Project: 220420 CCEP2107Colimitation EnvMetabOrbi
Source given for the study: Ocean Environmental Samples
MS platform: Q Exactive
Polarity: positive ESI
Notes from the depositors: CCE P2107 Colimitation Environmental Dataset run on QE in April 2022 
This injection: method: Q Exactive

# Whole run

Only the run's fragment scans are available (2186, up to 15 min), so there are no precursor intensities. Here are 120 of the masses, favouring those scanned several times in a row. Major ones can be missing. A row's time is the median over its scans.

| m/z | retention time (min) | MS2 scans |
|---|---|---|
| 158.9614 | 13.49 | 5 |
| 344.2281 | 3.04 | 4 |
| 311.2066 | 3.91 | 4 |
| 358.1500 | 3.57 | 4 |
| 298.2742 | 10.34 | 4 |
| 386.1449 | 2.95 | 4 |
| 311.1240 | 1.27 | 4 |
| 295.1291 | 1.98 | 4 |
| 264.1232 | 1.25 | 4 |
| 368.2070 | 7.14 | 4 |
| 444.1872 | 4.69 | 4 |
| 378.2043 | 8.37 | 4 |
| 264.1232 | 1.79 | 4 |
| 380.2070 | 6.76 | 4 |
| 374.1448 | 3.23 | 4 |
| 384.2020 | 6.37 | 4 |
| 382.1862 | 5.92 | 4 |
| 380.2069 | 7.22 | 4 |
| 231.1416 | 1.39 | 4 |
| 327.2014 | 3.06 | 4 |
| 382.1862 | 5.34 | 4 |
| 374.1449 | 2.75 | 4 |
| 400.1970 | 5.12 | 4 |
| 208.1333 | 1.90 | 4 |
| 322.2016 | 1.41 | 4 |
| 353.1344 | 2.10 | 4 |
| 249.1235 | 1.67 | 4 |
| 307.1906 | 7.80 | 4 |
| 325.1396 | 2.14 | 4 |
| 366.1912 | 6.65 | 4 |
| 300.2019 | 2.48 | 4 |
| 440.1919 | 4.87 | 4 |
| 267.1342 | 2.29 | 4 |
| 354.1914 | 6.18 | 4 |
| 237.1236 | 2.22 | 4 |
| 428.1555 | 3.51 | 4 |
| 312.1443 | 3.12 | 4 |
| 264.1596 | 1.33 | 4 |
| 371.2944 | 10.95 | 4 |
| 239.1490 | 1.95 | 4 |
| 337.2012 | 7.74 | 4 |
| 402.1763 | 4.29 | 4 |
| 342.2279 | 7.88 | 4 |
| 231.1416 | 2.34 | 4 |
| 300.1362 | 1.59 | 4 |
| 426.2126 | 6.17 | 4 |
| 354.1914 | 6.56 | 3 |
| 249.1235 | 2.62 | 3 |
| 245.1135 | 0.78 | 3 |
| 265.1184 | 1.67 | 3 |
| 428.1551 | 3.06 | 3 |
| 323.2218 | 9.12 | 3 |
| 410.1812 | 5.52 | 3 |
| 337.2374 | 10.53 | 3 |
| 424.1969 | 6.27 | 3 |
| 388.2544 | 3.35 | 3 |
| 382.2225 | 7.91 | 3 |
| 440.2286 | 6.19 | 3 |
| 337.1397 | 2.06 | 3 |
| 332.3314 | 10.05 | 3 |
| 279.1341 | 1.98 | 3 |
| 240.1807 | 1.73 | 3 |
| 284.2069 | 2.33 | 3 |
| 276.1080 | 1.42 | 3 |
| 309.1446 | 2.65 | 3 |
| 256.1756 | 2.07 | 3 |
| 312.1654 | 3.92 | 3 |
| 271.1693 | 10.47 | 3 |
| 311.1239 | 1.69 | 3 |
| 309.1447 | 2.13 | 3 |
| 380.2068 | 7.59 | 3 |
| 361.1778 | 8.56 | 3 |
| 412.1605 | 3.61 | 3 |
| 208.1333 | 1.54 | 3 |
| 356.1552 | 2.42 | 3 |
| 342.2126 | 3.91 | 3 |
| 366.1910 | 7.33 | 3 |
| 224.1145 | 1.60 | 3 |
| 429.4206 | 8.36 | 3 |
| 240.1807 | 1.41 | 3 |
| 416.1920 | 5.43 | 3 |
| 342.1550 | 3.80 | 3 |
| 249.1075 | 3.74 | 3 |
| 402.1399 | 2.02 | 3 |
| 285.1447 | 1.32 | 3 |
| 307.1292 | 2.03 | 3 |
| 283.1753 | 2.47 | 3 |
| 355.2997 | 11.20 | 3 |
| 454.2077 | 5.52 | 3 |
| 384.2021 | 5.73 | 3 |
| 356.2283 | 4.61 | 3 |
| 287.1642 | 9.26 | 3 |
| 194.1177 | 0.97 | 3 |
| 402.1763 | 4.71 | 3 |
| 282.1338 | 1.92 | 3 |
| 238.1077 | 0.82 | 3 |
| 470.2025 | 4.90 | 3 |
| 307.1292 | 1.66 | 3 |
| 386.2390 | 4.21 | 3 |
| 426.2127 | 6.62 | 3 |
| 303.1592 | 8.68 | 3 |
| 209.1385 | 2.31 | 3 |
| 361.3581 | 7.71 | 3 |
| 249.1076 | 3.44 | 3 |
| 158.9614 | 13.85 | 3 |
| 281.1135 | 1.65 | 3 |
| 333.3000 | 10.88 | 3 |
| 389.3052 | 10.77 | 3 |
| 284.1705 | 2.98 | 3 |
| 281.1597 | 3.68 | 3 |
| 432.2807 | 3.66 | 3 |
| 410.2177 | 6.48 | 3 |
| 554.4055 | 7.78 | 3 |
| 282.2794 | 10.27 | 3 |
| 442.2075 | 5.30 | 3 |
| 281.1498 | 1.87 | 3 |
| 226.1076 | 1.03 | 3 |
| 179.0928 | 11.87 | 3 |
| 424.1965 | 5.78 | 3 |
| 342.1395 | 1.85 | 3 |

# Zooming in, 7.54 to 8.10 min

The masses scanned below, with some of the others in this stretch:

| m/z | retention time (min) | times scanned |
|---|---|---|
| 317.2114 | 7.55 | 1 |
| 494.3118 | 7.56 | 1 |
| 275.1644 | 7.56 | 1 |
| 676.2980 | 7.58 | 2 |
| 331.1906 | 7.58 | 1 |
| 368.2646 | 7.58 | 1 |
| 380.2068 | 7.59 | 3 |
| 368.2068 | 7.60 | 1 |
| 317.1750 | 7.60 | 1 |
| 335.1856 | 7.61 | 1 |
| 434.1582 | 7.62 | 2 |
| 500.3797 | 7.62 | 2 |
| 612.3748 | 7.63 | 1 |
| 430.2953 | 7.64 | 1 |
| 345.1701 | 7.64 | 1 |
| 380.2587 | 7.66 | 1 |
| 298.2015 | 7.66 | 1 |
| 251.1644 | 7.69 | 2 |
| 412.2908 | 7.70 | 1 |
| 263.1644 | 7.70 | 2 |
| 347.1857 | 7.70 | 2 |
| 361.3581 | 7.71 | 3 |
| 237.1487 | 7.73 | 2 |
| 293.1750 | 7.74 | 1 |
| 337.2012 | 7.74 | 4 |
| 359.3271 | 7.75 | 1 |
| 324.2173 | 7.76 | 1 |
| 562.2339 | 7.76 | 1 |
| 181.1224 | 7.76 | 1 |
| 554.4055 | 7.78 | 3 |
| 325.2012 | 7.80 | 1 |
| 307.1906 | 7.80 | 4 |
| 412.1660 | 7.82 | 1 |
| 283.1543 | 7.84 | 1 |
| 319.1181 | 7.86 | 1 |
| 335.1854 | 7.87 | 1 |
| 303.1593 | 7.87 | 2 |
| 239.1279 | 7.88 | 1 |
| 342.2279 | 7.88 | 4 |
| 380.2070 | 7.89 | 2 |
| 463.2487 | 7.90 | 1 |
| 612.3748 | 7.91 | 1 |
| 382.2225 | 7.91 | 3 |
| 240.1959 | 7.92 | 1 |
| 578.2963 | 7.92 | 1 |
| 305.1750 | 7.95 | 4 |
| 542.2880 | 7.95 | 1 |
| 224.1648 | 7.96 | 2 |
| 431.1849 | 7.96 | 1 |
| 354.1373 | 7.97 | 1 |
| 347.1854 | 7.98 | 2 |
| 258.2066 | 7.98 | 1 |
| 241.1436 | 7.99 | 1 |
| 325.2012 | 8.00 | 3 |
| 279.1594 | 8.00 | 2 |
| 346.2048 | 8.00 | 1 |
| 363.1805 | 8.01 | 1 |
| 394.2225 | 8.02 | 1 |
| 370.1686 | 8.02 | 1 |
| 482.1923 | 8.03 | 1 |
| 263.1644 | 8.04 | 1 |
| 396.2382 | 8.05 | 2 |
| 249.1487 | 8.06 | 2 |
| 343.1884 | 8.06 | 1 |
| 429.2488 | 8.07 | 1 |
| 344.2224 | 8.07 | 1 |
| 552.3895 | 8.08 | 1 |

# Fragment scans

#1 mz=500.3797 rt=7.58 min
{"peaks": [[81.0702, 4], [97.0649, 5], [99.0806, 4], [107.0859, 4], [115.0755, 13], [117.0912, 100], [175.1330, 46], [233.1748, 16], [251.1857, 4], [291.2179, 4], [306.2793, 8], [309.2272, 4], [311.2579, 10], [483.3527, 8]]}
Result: [M+NH4]+ of C24H50O9, probably PPG (8), CC(O)COC(C)COC(C)COC(C)COC(C)COC(C)COC(C)COC(C)CO. Confidence 0.74.
Peak formulas, by exact mass:
  97.0649 = C6H9O+
  99.0806 = C6H11O+
  115.0755 = C6H11O2+
  117.0912 = C6H13O2+
  175.1330 = C9H19O3+
  233.1748 = C12H25O4+
  251.1857 = C12H27O5+
  483.3527 = C24H51O9+
Structure candidates for C24H50O9 [M+NH4]+, most likely first:
  PPG (8), CC(O)COC(C)COC(C)COC(C)COC(C)COC(C)COC(C)COC(C)CO, p=0.74
  OCCCOCCCOCCCOCCCOCCCOCCCOCCCOCCCO, p=0.05
  CC(O)COC(C)COC(C)COC(C)COCC(C)OCC(C)OCC(C)OCC(C)O, p=0.04
  none of these, p=0.17

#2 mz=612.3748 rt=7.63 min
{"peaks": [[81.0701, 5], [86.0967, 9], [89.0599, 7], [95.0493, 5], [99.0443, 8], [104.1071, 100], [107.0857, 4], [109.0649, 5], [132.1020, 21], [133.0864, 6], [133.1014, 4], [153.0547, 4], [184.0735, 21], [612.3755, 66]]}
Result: Tentative composition C32H54NO10+. This spectrum alone may not be enough to confirm it. Confidence 0.63.
Peak formulas, by exact mass:
  81.0701 = C6H9+
  89.0599 = C4H9O2+
  95.0493 = C6H7O+
  99.0443 = C5H7O2+
  107.0857 = C8H11+
  109.0649 = C7H9O+
  133.0864 = C6H13O3+
  133.1014 = C10H13+
  153.0547 = C8H9O3+
  612.3755 = C32H54NO10+ precursor

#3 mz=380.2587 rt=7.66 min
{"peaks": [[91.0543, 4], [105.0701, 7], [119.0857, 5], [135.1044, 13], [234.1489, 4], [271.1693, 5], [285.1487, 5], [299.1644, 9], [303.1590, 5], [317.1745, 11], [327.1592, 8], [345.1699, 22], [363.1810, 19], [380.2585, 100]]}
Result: By mass alone: 119.0857 C9H11+, 105.0701 C8H9+, 91.0543 C7H7+.

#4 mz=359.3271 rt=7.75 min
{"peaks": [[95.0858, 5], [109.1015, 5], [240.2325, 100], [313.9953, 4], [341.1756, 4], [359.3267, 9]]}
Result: [M]+ of C20H43N2O3; a weak lead is CCCCCCCCCCCC(=O)NCCC[N+](C)(C)CC(O)CO or something close to it. Confidence 0.53. Class: Fatty Acyls.
Peak formulas, by exact mass:
  95.0858 = C7H11+
  109.1015 = C8H13+
  240.2325 = C15H30NO+
  359.3267 = C20H43N2O3+ precursor

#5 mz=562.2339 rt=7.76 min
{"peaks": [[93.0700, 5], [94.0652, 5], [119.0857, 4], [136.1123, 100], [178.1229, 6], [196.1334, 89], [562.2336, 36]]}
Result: Formula candidates: C21H40NO16+ 0.78; C34H32N3O5+ 0.19. If C21H40NO16+: assigned product ions: 196.1334 C11H18NO2+, 178.1229 C11H16NO+, 136.1123 C9H14N+, 94.0652 C6H8N+, 93.0700 C7H9+.

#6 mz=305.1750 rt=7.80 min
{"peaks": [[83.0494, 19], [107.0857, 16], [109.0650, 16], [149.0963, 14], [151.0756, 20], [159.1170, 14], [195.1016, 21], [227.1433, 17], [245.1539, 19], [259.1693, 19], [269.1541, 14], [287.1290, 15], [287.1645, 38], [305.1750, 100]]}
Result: The ion is C18H25O4+. Confidence 1.00.
Peak formulas, by exact mass:
  83.0494 = C5H7O+
  107.0857 = C8H11+
  109.0650 = C7H9O+
  149.0963 = C10H13O+
  151.0756 = C9H11O2+
  159.1170 = C12H15+
  195.1016 = C11H15O3+
  227.1433 = C16H19O+
  245.1539 = C16H21O2+
  259.1693 = C17H23O2+
  269.1541 = C18H21O2+
  287.1645 = C18H23O3+
  305.1750 = C18H25O4+ precursor

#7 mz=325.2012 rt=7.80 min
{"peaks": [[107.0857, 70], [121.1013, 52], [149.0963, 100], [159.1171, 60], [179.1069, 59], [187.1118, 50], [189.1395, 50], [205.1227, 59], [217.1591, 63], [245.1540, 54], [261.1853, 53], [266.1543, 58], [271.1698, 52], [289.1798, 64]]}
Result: The ion is C18H29O5+. Confidence 1.00.
Peak formulas, by exact mass:
  107.0857 = C8H11+
  121.1013 = C9H13+
  149.0963 = C10H13O+
  159.1171 = C12H15+
  179.1069 = C11H15O2+
  205.1227 = C13H17O2+
  217.1591 = C15H21O+
  245.1540 = C16H21O2+
  261.1853 = C17H25O2+
  271.1698 = C18H23O2+
  289.1798 = C18H25O3+

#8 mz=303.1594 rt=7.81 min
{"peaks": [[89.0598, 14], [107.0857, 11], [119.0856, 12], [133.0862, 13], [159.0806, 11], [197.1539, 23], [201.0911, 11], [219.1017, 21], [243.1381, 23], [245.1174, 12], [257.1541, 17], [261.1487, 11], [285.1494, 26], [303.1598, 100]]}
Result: The ion is C18H23O4+. Confidence 1.00.
Peak formulas, by exact mass:
  107.0857 = C8H11+
  119.0856 = C9H11+
  159.0806 = C11H11O+
  201.0911 = C13H13O2+
  219.1017 = C13H15O3+
  243.1381 = C16H19O2+
  245.1174 = C15H17O3+
  257.1541 = C17H21O2+
  261.1487 = C16H21O3+
  285.1494 = C18H21O3+
  303.1598 = C18H23O4+ precursor

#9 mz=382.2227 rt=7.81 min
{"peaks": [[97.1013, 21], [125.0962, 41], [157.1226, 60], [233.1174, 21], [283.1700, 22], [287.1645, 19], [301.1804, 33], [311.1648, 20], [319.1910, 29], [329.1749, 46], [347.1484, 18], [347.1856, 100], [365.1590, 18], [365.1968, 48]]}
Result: C20H32NO6+; most likely C20H28O6 as [M+NH4]+. No structure assigned. Confidence 0.96.
Peak formulas, by exact mass:
  97.1013 = C7H13+
  125.0962 = C8H13O+
  157.1226 = C9H17O2+
  233.1174 = C14H17O3+
  283.1700 = C19H23O2+
  287.1645 = C18H23O3+
  301.1804 = C19H25O3+
  311.1648 = C20H23O3+
  319.1910 = C19H27O4+
  329.1749 = C20H25O4+
  347.1856 = C20H27O5+
  365.1968 = C20H29O6+

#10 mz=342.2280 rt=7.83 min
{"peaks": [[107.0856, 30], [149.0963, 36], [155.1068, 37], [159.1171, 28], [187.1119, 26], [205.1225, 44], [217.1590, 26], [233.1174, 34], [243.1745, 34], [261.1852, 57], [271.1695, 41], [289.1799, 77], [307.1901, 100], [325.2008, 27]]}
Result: The ion is C18H32NO5+. Confidence 1.00.
Peak formulas, by exact mass:
  107.0856 = C8H11+
  149.0963 = C10H13O+
  155.1068 = C9H15O2+
  159.1171 = C12H15+
  187.1119 = C13H15O+
  217.1590 = C15H21O+
  243.1745 = C17H23O+
  261.1852 = C17H25O2+
  271.1695 = C18H23O2+
  289.1799 = C18H25O3+
  307.1901 = C18H27O4+
  325.2008 = C18H29O5+

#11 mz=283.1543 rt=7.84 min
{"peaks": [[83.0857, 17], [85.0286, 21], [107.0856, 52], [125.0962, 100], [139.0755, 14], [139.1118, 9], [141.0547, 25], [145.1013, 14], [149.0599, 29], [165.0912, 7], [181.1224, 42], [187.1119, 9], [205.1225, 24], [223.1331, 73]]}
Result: C15H23O5+; most likely C15H22O5 as [M+H]+. No structure assigned. Confidence 0.89.
Peak formulas, by exact mass:
  83.0857 = C6H11+
  85.0286 = C4H5O2+
  107.0856 = C8H11+
  125.0962 = C8H13O+
  139.0755 = C8H11O2+
  139.1118 = C9H15O+
  141.0547 = C7H9O3+
  149.0599 = C9H9O2+
  165.0912 = C10H13O2+
  181.1224 = C11H17O2+
  187.1119 = C13H15O+
  205.1225 = C13H17O2+
  223.1331 = C13H19O3+

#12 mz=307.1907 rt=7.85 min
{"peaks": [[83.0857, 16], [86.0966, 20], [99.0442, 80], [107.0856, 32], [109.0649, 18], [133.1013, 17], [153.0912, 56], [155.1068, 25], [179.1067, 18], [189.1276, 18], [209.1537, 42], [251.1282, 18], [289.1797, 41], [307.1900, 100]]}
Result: Level 4: C18H27O4+.
Peak formulas, by exact mass:
  83.0857 = C6H11+
  99.0442 = C5H7O2+
  107.0856 = C8H11+
  109.0649 = C7H9O+
  133.1013 = C10H13+
  153.0912 = C9H13O2+
  155.1068 = C9H15O2+
  179.1067 = C11H15O2+
  189.1276 = C13H17O+
  209.1537 = C13H21O2+
  251.1282 = C14H19O4+
  289.1797 = C18H25O3+
  307.1900 = C18H27O4+ precursor

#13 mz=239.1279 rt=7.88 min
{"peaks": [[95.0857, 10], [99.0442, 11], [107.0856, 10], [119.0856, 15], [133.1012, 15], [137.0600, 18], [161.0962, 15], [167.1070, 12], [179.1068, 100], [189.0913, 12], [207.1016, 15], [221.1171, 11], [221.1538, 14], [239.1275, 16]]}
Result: C13H19O4+; most likely C13H18O4 as [M+H]+. No structure assigned. Confidence 0.92.
Peak formulas, by exact mass:
  95.0857 = C7H11+
  99.0442 = C5H7O2+
  107.0856 = C8H11+
  119.0856 = C9H11+
  133.1012 = C10H13+
  137.0600 = C8H9O2+
  161.0962 = C11H13O+
  167.1070 = C10H15O2+
  179.1068 = C11H15O2+
  189.0913 = C12H13O2+
  207.1016 = C12H15O3+
  221.1171 = C13H17O3+
  239.1275 = C13H19O4+ precursor

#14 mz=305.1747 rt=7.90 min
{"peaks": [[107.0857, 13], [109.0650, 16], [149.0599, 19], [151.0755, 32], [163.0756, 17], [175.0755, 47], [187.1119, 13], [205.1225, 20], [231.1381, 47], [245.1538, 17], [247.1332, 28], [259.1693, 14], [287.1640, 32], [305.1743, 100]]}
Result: The ion is C18H25O4+. Confidence 1.00.
Peak formulas, by exact mass:
  107.0857 = C8H11+
  109.0650 = C7H9O+
  149.0599 = C9H9O2+
  151.0755 = C9H11O2+
  163.0756 = C10H11O2+
  175.0755 = C11H11O2+
  187.1119 = C13H15O+
  205.1225 = C13H17O2+
  231.1381 = C15H19O2+
  245.1538 = C16H21O2+
  247.1332 = C15H19O3+
  259.1693 = C17H23O2+
  287.1640 = C18H23O3+
  305.1743 = C18H25O4+ precursor

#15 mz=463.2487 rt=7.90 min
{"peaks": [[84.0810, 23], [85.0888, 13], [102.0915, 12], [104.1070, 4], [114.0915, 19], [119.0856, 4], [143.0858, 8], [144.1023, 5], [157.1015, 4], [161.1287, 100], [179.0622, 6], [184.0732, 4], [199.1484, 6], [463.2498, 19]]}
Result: By mass alone: 161.1287 C7H17N2O2+, 144.1023 C7H14NO2+, 143.0858 C11H11+, 114.0915 C6H12NO+, 102.0915 C5H12NO+, 84.0810 C5H10N+.

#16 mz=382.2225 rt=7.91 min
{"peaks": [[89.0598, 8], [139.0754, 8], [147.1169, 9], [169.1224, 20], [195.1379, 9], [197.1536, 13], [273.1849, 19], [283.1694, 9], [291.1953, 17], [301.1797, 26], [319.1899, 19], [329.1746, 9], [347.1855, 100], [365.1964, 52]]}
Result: C20H32NO6+; most likely C20H28O6 as [M+NH4]+. No structure assigned. Confidence 0.97.
Peak formulas, by exact mass:
  89.0598 = C4H9O2+
  139.0754 = C8H11O2+
  147.1169 = C11H15+
  169.1224 = C10H17O2+
  195.1379 = C12H19O2+
  197.1536 = C12H21O2+
  273.1849 = C18H25O2+
  283.1694 = C19H23O2+
  291.1953 = C18H27O3+
  301.1797 = C19H25O3+
  319.1899 = C19H27O4+
  329.1746 = C20H25O4+
  347.1855 = C20H27O5+
  365.1964 = C20H29O6+

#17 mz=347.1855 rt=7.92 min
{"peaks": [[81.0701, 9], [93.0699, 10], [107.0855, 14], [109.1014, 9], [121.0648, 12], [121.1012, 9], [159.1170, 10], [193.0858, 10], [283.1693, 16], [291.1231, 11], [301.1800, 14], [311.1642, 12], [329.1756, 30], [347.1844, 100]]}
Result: The ion is C20H27O5+. Confidence 0.99.
Peak formulas, by exact mass:
  81.0701 = C6H9+
  93.0699 = C7H9+
  107.0855 = C8H11+
  109.1014 = C8H13+
  121.0648 = C8H9O+
  121.1012 = C9H13+
  159.1170 = C12H15+
  193.0858 = C11H13O3+
  283.1693 = C19H23O2+
  291.1231 = C16H19O5+
  301.1800 = C19H25O3+
  311.1642 = C20H23O3+
  329.1756 = C20H25O4+
  347.1844 = C20H27O5+ precursor

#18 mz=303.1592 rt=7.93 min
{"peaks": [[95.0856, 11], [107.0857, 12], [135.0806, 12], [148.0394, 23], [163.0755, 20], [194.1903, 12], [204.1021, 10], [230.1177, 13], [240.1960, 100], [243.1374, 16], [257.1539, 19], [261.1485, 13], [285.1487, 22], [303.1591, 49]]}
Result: The ion is C18H23O4+.

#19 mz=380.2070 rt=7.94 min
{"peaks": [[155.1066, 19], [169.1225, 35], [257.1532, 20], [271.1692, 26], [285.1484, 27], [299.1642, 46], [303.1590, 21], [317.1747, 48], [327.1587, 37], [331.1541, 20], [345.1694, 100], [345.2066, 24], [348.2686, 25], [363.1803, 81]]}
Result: C20H30NO6+; most likely C20H26O6 as [M+NH4]+. No structure assigned. Confidence 0.95.
Peak formulas, by exact mass:
  155.1066 = C9H15O2+
  169.1225 = C10H17O2+
  257.1532 = C17H21O2+
  271.1692 = C18H23O2+
  285.1484 = C18H21O3+
  299.1642 = C19H23O3+
  303.1590 = C18H23O4+
  317.1747 = C19H25O4+
  327.1587 = C20H23O4+
  331.1541 = C19H23O5+
  345.1694 = C20H25O5+
  363.1803 = C20H27O6+

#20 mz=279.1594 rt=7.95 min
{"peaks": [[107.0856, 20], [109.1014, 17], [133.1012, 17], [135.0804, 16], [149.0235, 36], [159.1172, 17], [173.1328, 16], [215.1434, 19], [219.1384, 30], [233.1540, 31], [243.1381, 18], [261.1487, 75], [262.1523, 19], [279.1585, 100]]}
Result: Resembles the [M+H]+ spectrum of parthenolide (C=C1C(=O)OC2C1CCC(C)=CCCC1(C)OC21, m/z 249.1485); the precursor differs by +CH2O. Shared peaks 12, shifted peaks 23. Formula C16H22O4, [M+H]+. The link is tentative.
Peak formulas, by exact mass:
  107.0856 = C8H11+
  109.1014 = C8H13+
  133.1012 = C10H13+
  135.0804 = C9H11O+
  159.1172 = C12H15+
  215.1434 = C15H19O+
  219.1384 = C14H19O2+
  233.1540 = C15H21O2+
  243.1381 = C16H19O2+
  261.1487 = C16H21O3+
  279.1585 = C16H23O4+ precursor

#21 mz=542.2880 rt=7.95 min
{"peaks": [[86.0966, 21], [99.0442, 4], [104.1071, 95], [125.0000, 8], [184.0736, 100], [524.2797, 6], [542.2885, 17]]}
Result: Formula candidates: C27H45NO8P+ 0.85. If C27H45NO8P+: assigned product ions: 184.0736 C5H15NO4P+, 125.0000 C2H6O4P+, 104.1071 C5H14NO+, 86.0966 C5H12N+.

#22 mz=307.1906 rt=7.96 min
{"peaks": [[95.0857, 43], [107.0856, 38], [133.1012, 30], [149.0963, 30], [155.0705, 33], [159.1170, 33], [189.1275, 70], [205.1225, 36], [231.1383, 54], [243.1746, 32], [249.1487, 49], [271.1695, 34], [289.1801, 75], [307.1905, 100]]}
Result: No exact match. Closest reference: Dihydroartemisinin, CC1CCC2C(C)C(O)OC3OC4(C)CCC1C32OO4 ([M+H-2H2O]+ 249.1485), shifted by +58.0419 (+C3H6O). (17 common, 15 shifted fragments) That gives C18H27O4+. The formula is firmer than the structure.
Peak formulas, by exact mass:
  95.0857 = C7H11+
  107.0856 = C8H11+
  133.1012 = C10H13+
  149.0963 = C10H13O+
  189.1275 = C13H17O+
  205.1225 = C13H17O2+
  231.1383 = C15H19O2+
  243.1746 = C17H23O+
  249.1487 = C15H21O3+
  271.1695 = C18H23O2+
  289.1801 = C18H25O3+
  307.1905 = C18H27O4+ precursor

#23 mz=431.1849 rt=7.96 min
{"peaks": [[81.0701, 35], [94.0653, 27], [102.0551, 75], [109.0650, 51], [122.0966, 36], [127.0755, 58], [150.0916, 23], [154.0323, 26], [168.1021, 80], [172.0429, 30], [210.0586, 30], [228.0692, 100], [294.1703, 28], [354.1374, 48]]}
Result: Tentative composition C19H31N2O7S+. Confidence 0.64.
Peak formulas, by exact mass:
  81.0701 = C6H9+
  94.0653 = C6H8N+
  102.0551 = C4H8NO2+
  109.0650 = C7H9O+
  122.0966 = C8H12N+
  127.0755 = C7H11O2+
  150.0916 = C9H12NO+
  154.0323 = C7H8NOS+
  168.1021 = C9H14NO2+
  172.0429 = C7H10NO2S+
  210.0586 = C10H12NO2S+
  228.0692 = C10H14NO3S+
  294.1703 = C16H24NO4+
  354.1374 = C17H24NO5S+

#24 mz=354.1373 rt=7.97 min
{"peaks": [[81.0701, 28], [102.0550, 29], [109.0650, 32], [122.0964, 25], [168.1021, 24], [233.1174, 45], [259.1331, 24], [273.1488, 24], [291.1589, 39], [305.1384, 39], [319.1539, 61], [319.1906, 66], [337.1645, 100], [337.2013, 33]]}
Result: By mass alone: 168.1021 C9H14NO2+, 122.0964 C8H12N+, 109.0650 C7H9O+, 102.0550 C4H8NO2+, 81.0701 C6H9+.

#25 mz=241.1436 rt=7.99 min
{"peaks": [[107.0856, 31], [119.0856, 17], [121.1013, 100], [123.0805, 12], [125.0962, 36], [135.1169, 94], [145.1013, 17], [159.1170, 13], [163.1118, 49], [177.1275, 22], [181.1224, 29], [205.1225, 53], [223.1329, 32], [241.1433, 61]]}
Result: C13H21O4+; most likely C13H20O4 as [M+H]+. No structure assigned. Confidence 0.96.
Peak formulas, by exact mass:
  107.0856 = C8H11+
  119.0856 = C9H11+
  121.1013 = C9H13+
  123.0805 = C8H11O+
  125.0962 = C8H13O+
  135.1169 = C10H15+
  159.1170 = C12H15+
  163.1118 = C11H15O+
  177.1275 = C12H17O+
  181.1224 = C11H17O2+
  205.1225 = C13H17O2+
  223.1329 = C13H19O3+
  241.1433 = C13H21O4+ precursor

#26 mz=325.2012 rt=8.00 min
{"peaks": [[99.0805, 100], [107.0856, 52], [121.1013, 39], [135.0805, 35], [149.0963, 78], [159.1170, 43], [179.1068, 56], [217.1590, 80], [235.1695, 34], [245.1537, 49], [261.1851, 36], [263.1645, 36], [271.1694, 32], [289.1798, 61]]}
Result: The ion is C18H29O5+. Confidence 1.00.
Peak formulas, by exact mass:
  99.0805 = C6H11O+
  107.0856 = C8H11+
  121.1013 = C9H13+
  135.0805 = C9H11O+
  149.0963 = C10H13O+
  159.1170 = C12H15+
  179.1068 = C11H15O2+
  217.1590 = C15H21O+
  235.1695 = C15H23O2+
  245.1537 = C16H21O2+
  261.1851 = C17H25O2+
  263.1645 = C16H23O3+
  271.1694 = C18H23O2+
  289.1798 = C18H25O3+

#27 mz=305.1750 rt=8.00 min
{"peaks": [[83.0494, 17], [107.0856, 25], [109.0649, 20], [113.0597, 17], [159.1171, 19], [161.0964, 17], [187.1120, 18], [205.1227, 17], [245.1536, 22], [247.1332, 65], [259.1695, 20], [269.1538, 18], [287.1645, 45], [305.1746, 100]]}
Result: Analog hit: Dihydroartemisinin | CC1CCC2C(C)C(O)OC3OC4(C)CCC1C32OO4 | [M+H-2H2O]+ | delta +56.0262 | +C3H4O. (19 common, 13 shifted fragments) That gives C18H25O4+. The formula is firmer than the structure.
Peak formulas, by exact mass:
  83.0494 = C5H7O+
  107.0856 = C8H11+
  109.0649 = C7H9O+
  161.0964 = C11H13O+
  187.1120 = C13H15O+
  205.1227 = C13H17O2+
  245.1536 = C16H21O2+
  247.1332 = C15H19O3+
  259.1695 = C17H23O2+
  269.1538 = C18H21O2+
  287.1645 = C18H23O3+
  305.1746 = C18H25O4+ precursor

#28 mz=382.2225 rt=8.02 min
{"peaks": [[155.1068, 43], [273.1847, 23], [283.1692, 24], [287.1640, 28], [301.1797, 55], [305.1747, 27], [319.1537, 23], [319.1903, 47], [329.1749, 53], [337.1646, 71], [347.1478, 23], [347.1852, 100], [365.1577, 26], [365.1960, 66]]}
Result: C20H32NO6+; most likely C20H28O6 as [M+NH4]+. No structure assigned. Confidence 0.97.
Peak formulas, by exact mass:
  155.1068 = C9H15O2+
  273.1847 = C18H25O2+
  283.1692 = C19H23O2+
  287.1640 = C18H23O3+
  301.1797 = C19H25O3+
  305.1747 = C18H25O4+
  319.1537 = C18H23O5+
  319.1903 = C19H27O4+
  329.1749 = C20H25O4+
  337.1646 = C18H25O6+
  347.1852 = C20H27O5+
  365.1960 = C20H29O6+

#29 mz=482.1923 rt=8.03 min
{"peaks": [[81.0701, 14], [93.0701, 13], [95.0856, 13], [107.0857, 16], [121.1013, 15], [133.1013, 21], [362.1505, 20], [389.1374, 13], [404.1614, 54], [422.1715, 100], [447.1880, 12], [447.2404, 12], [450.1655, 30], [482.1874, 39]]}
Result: C25H28N3O7+; most likely C25H27N3O7 as [M+H]+. No structure assigned. Confidence 0.86.
Peak formulas, by exact mass:
  81.0701 = C6H9+
  93.0701 = C7H9+
  95.0856 = C7H11+
  107.0857 = C8H11+
  121.1013 = C9H13+
  133.1013 = C10H13+
  362.1505 = C21H20N3O3+
  389.1374 = C22H19N3O4+•
  404.1614 = C23H22N3O4+
  422.1715 = C23H24N3O5+
  450.1655 = C24H24N3O6+
  482.1874 = C25H28N3O7+ precursor

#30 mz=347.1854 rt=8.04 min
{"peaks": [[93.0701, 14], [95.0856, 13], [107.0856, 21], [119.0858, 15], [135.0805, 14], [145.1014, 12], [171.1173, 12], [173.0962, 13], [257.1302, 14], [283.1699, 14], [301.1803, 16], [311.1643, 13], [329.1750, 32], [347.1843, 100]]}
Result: The ion is C20H27O5+. Confidence 0.99.
Peak formulas, by exact mass:
  93.0701 = C7H9+
  95.0856 = C7H11+
  107.0856 = C8H11+
  119.0858 = C9H11+
  135.0805 = C9H11O+
  171.1173 = C13H15+
  173.0962 = C12H13O+
  283.1699 = C19H23O2+
  301.1803 = C19H25O3+
  311.1643 = C20H23O3+
  329.1750 = C20H25O4+
  347.1843 = C20H27O5+ precursor

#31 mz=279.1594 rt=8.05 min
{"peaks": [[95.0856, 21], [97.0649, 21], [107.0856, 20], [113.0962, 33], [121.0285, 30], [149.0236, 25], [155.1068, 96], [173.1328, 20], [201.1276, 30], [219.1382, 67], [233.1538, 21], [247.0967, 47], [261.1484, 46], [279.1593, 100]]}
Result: C16H23O4+; most likely C16H22O4 as [M+H]+. No structure assigned. Confidence 0.87.
Peak formulas, by exact mass:
  95.0856 = C7H11+
  97.0649 = C6H9O+
  107.0856 = C8H11+
  113.0962 = C7H13O+
  121.0285 = C7H5O2+
  149.0236 = C8H5O3+
  155.1068 = C9H15O2+
  173.1328 = C13H17+
  201.1276 = C14H17O+
  219.1382 = C14H19O2+
  233.1538 = C15H21O2+
  261.1484 = C16H21O3+
  279.1593 = C16H23O4+ precursor

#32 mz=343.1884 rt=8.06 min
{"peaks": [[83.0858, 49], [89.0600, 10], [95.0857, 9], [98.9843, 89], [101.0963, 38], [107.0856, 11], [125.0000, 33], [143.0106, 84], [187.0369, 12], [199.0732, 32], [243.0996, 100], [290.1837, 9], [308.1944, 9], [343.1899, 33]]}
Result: Tentatively bis(2-butoxyethyl) 2-hydroxyethyl phosphate, CCCCOCCOP(=O)(OCCO)OCCOCCCC (C14H31O7P, [M+H]+). Confidence 0.60. Class: Organic phosphoric acids and derivatives.
Peak formulas, by exact mass:
  83.0858 = C6H11+
  89.0600 = C4H9O2+
  95.0857 = C7H11+
  98.9843 = H4O4P+
  101.0963 = C6H13O+
  107.0856 = C8H11+
  125.0000 = C2H6O4P+
  143.0106 = C2H8O5P+
  187.0369 = C4H12O6P+
  199.0732 = C6H16O5P+
  243.0996 = C8H20O6P+
  343.1899 = C14H32O7P+ precursor
Structure candidates for C14H31O7P [M+H]+, most likely first:
  bis(2-butoxyethyl) 2-hydroxyethyl phosphate, CCCCOCCOP(=O)(OCCO)OCCOCCCC, p=0.60
  CCCCOCCOCCOP(=O)(O)OCCOCCCC (in silico), p=0.05
  none of these, p=0.35

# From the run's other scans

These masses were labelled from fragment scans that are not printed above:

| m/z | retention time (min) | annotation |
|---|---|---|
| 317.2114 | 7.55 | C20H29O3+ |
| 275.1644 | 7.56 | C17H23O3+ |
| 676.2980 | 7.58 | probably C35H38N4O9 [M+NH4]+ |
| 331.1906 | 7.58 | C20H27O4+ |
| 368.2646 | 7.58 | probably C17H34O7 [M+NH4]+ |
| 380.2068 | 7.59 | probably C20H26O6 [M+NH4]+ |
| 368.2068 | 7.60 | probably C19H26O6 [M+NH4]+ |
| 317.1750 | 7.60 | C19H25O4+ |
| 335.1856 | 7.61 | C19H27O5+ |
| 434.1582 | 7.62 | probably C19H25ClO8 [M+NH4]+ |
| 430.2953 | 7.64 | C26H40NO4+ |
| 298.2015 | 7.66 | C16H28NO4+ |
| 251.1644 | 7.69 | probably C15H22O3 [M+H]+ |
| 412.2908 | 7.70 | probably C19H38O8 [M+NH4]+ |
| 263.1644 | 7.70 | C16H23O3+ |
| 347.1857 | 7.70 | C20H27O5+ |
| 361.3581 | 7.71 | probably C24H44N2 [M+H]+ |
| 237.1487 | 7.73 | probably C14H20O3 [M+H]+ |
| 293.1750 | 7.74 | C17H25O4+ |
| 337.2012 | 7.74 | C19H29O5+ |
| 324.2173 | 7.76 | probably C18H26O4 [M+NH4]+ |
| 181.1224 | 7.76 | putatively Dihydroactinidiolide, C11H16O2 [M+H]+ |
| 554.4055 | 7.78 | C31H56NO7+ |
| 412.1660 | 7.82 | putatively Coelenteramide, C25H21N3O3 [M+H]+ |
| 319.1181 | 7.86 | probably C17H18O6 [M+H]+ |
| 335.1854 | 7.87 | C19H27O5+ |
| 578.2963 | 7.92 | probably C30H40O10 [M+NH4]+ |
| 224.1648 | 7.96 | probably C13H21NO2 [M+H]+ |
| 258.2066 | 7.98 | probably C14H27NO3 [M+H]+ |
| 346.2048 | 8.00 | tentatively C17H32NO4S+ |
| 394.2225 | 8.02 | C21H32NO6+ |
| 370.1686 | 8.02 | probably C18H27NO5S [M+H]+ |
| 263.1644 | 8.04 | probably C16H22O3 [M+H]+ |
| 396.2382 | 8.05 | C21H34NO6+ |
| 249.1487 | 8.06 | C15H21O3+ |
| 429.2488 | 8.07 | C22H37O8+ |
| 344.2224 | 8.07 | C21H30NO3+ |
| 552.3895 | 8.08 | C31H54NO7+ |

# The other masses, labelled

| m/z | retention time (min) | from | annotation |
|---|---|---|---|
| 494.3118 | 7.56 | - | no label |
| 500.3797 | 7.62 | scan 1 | likely PPG (8), C24H50O9 [M+NH4]+, usually a lab contaminant |
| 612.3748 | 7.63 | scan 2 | tentatively C32H54NO10+ |
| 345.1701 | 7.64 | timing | probably [M+H-H2O]+ of the molecule that gives 380.2068 (C20H26O6) |
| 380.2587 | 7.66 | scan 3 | no label |
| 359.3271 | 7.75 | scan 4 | tentatively CCCCCCCCCCCC(=O)NCCC[N+](C)(C)CC(O)CO or an isomer, C20H43N2O3 [M]+, usually a lab contaminant |
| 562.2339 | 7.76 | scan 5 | no label |
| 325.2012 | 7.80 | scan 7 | C18H29O5+ |
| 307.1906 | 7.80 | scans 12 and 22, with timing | probably [M+H]+ of the molecule that gives 324.2173 (C18H26O4) |
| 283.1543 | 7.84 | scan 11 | probably C15H22O5 [M+H]+ |
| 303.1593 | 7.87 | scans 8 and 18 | C18H23O4+ |
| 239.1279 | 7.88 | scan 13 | probably C13H18O4 [M+H]+ |
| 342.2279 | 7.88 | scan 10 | C18H32NO5+ |
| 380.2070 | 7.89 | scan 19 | probably C20H26O6 [M+NH4]+ |
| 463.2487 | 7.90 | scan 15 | no label |
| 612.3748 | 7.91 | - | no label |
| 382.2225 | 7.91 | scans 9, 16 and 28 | probably C20H28O6 [M+NH4]+ |
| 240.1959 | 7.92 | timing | probably [M+H-H2O]+ of the molecule that gives 258.2066 (C14H27NO3) |
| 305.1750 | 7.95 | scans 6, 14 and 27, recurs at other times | C18H25O4+ (perhaps background, or a peak's tail) |
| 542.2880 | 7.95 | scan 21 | no label |
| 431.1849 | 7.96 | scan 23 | tentatively C19H31N2O7S+ |
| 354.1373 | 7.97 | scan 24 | no label |
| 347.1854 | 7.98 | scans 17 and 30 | C20H27O5+ |
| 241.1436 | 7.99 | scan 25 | probably C13H20O4 [M+H]+ |
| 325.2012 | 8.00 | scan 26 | C18H29O5+ |
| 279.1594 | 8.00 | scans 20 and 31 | probably C16H22O4 [M+H]+ |
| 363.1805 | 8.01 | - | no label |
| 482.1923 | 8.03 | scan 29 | probably C25H27N3O7 [M+H]+ |
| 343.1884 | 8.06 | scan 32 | tentatively bis(2-butoxyethyl) 2-hydroxyethyl phosphate, C14H31O7P [M+H]+, usually a lab contaminant |

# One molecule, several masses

- At 7.59 min, 2 masses probably come from one molecule, C20H26O6: 380.2068 [M+NH4]+ and 345.1701 [M+H-H2O]+.
- At 7.76 min, 2 masses probably come from one molecule, C18H26O4: 324.2173 [M+NH4]+ and 307.1906 [M+H]+.
- At 7.98 min, 2 masses probably come from one molecule, C14H27NO3: 258.2066 [M+H]+ and 240.1959 [M+H-H2O]+.